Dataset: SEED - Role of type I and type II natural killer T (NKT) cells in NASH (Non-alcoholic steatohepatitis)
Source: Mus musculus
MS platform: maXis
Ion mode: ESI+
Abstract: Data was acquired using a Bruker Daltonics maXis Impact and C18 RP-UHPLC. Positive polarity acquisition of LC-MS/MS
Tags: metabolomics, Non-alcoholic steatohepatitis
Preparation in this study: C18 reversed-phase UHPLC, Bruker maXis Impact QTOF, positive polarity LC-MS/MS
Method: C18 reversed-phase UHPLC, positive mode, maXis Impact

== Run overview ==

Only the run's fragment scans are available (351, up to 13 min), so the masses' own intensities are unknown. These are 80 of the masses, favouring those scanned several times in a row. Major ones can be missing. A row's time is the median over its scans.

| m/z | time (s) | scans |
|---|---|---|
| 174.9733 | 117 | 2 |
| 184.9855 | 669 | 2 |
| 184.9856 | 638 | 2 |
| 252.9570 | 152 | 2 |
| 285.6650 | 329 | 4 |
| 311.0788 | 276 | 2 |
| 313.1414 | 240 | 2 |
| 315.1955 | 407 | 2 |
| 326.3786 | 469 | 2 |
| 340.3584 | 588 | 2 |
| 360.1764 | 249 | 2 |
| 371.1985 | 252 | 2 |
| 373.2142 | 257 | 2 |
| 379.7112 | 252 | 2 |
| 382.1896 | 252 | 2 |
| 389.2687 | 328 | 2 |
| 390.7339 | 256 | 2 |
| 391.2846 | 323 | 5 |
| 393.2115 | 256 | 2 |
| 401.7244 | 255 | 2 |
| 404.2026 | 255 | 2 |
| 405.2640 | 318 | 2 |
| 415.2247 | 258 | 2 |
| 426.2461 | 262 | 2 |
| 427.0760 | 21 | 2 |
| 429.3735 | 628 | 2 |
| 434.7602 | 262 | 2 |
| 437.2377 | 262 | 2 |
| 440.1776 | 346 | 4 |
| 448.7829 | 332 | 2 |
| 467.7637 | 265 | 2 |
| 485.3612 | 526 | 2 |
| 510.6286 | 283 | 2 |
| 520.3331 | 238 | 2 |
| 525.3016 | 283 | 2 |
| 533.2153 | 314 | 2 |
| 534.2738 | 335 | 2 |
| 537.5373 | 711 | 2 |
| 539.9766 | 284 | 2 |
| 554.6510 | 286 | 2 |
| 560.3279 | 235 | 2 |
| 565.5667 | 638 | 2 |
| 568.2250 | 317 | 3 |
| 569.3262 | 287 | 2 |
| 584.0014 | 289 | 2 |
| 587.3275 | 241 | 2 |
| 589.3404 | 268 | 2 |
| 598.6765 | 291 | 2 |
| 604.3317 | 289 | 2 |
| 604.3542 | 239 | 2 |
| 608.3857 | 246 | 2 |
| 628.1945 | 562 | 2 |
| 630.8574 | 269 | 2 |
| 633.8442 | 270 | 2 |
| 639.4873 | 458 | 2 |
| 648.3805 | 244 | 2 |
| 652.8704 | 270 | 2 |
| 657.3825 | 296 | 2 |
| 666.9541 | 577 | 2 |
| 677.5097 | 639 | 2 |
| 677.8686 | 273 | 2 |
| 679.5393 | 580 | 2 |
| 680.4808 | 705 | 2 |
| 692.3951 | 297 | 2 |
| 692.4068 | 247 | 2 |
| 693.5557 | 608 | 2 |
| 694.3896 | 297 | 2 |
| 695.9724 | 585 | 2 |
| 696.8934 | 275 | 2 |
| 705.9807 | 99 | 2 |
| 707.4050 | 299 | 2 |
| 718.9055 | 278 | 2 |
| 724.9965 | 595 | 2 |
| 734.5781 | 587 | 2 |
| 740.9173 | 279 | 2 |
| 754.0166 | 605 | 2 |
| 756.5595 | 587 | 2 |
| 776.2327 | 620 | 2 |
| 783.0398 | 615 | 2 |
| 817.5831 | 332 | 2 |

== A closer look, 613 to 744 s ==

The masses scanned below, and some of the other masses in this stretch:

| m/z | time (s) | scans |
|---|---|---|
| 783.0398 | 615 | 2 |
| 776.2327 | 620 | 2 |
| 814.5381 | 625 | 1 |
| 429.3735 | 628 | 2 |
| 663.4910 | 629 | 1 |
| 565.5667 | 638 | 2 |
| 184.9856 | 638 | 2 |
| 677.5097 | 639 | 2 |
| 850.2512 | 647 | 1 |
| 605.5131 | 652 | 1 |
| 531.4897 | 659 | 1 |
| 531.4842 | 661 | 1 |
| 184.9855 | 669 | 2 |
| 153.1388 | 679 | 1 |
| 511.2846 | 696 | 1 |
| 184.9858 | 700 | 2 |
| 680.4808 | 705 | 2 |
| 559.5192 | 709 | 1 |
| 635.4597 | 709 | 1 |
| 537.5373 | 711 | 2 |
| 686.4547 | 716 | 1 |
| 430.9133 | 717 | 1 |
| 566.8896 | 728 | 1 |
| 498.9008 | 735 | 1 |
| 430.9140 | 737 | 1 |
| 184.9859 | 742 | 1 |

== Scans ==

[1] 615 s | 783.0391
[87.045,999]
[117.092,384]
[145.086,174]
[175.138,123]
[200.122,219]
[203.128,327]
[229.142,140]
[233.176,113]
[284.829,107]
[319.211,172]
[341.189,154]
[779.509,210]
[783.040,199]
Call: Low-mass fragments fit 117.092 C6H13O2+, 87.045 C4H7O2+.

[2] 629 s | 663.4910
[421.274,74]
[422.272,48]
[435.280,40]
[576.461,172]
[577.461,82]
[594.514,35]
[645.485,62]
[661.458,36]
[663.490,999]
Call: C36H68N2NaO7+; most likely C36H68N2O7 as [M+Na]+. No structure assigned. This scan alone may not settle the call. (p = 0.91).
Candidates for C36H68N2O7 [M+Na]+, with the chance of each: 25% CC(C)CCCCCCCCCCCC(=O)OC(CCCCCCCCCCC(C)C)CC(=O)NCC(=O)NC(CO)C(=O)O; 5% Topostin D (D640), CCCCCCCCCCCCCC(CC(=O)NCC(=O)NC(CO)C(=O)O)OC(=O)CCCCCCCCCCCC(C)C; 5% CC(C)CCCCCCCCCCCC(CC(=O)NCC(=O)NC(CO)C(=O)O)OC(=O)CCCCCCCCCCC(C)C (in silico); 4% CCCCCCCCCCCCCC(=O)OC(CCCCCCCC)CCCCCCCC(=O)NCC(=O)NC(CO)C(=O)O; 3% NAGlySer 15:0/16:0, CCCCCCCCCCCCCCC(=O)OC(CCCCCCCC)CCCCCCC(=O)NCC(=O)NC(CO)C(=O)O; 58% not listed
Peaks: 663.490 C36H68N2NaO7+ (precursor); 645.485 C36H66N2NaO6+ (H2O lost); 594.514 C36H68NO5+ (NNaO2 lost); 577.461 C34H61N2O5+

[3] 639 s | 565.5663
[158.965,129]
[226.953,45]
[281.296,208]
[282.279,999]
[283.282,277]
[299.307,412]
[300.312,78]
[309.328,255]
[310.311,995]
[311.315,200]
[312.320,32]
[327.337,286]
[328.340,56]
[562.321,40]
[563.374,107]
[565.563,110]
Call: [M+H]+ of C36H72N2O2; probably N-[2-(hexadecanoylamino)ethyl]octadecanamide, CCCCCCCCCCCCCCCCCC(=O)NCCNC(=O)CCCCCCCCCCCCCCC or a near isomer. (p = 0.73).
Peaks: 565.563 C36H73N2O2+ (precursor); 327.337 C20H43N2O+; 310.311 C20H40NO+; 309.328 C20H41N2+; 299.307 C18H39N2O+; 282.279 C18H36NO+; 281.296 C18H37N2+

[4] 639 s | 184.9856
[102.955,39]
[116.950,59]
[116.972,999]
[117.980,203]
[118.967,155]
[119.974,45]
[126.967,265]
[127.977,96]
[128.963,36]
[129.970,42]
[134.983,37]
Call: Likely inorganic or metal-containing ion. (p = 0.80)

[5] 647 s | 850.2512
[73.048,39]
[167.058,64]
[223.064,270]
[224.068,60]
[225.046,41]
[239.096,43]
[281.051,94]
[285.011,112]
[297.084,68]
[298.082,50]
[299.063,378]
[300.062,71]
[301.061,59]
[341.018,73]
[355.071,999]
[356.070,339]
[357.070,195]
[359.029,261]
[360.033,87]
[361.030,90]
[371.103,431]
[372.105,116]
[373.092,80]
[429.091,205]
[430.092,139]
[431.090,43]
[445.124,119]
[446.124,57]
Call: Likely siloxane background ion. (p = 0.95)

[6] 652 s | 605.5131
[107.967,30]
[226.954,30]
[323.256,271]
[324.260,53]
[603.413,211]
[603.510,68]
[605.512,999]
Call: Best ion formula, uncertain: C36H70NaO5+. This ion alone may not settle the call.

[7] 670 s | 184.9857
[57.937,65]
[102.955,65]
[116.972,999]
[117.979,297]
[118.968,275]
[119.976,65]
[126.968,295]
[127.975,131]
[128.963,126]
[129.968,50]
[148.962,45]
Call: Likely inorganic or metal-containing ion. (p = 0.80)

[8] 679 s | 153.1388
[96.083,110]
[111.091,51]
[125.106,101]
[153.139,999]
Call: Best ion formula, uncertain: C9H17N2+. This scan alone may not settle the call.

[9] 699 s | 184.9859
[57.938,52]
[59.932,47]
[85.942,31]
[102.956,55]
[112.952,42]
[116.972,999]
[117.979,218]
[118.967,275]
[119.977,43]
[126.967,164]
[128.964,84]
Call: Likely inorganic or metal-containing ion. (p = 0.80)

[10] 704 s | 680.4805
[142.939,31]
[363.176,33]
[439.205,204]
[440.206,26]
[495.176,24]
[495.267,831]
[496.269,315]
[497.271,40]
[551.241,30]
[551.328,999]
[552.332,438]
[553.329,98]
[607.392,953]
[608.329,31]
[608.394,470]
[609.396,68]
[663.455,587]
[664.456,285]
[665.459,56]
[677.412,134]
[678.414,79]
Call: Likely Tris(2,4-di-tert-butylphenyl)phosphate, CC(C)(C)c1ccc(OP(=O)(Oc2ccc(C(C)(C)C)cc2C(C)(C)C)Oc2ccc(C(C)(C)C)cc2C(C)(C)C)c(C(C)(C)C)c1 (C42H63O4P, [M+NH4]+). (p = 0.83). Likely class: Organic phosphoric acids and derivatives.
Candidates for C42H63O4P [M+NH4]+, with the chance of each: 83% Tris(2,4-di-tert-butylphenyl)phosphate, CC(C)(C)c1ccc(OP(=O)(Oc2ccc(C(C)(C)C)cc2C(C)(C)C)Oc2ccc(C(C)(C)C)cc2C(C)(C)C)c(C(C)(C)C)c1; 17% not listed
Peaks: 663.455 C42H64O4P+ (NH3 lost); 607.392 C38H56O4P+ (C4H11N lost); 551.328 C34H48O4P+; 495.267 C30H40O4P+; 439.205 C26H32O4P+

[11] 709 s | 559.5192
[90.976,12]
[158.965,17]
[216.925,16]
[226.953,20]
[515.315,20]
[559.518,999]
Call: The ion is C34H68N2NaO2+. This ion alone may not settle the call.

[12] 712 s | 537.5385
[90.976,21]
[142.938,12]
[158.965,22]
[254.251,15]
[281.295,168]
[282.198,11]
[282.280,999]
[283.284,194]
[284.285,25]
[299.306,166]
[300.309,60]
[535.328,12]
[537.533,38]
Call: Tentatively N-[2-(hexadecanoylamino)ethyl]hexadecanamide, CCCCCCCCCCCCCCCC(=O)NCCNC(=O)CCCCCCCCCCCCCCC or a related isomer (C34H68N2O2, [M+H]+). (p = 0.68).
Peaks: 537.533 C34H69N2O2+ (precursor); 299.306 C18H39N2O+; 282.280 C18H36NO+; 281.295 C18H37N2+

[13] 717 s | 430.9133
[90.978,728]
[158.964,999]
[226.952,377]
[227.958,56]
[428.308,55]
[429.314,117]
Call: Likely salt cluster ion. (p = 0.80)

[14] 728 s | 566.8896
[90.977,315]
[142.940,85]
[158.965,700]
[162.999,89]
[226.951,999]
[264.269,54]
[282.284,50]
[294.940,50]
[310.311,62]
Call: Likely salt cluster ion. (p = 0.80)

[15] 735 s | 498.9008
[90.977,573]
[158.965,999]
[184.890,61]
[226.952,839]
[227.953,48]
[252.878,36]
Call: Likely salt cluster ion. (p = 0.96)

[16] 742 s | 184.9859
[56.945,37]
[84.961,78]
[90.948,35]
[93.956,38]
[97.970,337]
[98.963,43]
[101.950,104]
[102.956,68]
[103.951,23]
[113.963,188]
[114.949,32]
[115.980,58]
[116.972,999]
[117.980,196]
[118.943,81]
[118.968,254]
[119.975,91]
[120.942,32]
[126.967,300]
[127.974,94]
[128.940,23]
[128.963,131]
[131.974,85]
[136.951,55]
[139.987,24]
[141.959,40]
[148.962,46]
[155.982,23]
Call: Likely inorganic or metal-containing ion. (p = 0.80)

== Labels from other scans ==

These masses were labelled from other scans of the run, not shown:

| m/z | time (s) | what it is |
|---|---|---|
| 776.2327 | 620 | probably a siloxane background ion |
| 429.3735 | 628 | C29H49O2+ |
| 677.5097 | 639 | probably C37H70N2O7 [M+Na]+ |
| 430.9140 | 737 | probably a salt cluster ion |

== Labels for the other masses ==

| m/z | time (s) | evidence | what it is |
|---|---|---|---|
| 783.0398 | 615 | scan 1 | unknown |
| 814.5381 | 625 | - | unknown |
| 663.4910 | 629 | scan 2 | probably C36H68N2O7 [M+Na]+ |
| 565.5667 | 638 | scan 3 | likely N-[2-(hexadecanoylamino)ethyl]octadecanamide or an isomer, C36H72N2O2 [M+H]+, usually a lab contaminant |
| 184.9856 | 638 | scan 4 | probably an inorganic or metal-containing ion |
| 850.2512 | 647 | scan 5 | probably a siloxane background ion |
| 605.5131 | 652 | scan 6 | tentatively C36H70NaO5+ |
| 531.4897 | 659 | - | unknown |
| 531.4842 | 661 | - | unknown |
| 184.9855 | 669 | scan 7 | probably an inorganic or metal-containing ion |
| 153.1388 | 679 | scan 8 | tentatively C9H17N2+ |
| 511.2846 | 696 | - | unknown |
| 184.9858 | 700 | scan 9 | probably an inorganic or metal-containing ion |
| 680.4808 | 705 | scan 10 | likely Tris(2,4-di-tert-butylphenyl)phosphate, C42H63O4P [M+NH4]+, usually a lab contaminant |
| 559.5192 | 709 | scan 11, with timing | probably [M+Na]+ of the molecule that gives 537.5373 (tentatively N-[2-(hexadecanoylamino)ethyl]hexadecanamide or an isomer), usually a lab contaminant |
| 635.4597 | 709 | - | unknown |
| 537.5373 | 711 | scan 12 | tentatively N-[2-(hexadecanoylamino)ethyl]hexadecanamide or an isomer, C34H68N2O2 [M+H]+, usually a lab contaminant |
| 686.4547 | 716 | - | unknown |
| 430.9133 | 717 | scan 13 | probably a salt cluster ion |
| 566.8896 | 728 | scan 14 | probably a salt cluster ion |
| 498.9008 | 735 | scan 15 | probably a salt cluster ion |
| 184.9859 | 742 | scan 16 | probably an inorganic or metal-containing ion |

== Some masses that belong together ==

- At 711 s, 2 masses probably come from one molecule, tentatively N-[2-(hexadecanoylamino)ethyl]hexadecanamide or an isomer (C34H68N2O2), usually a lab contaminant: 537.5373 [M+H]+ and 559.5192 [M+Na]+.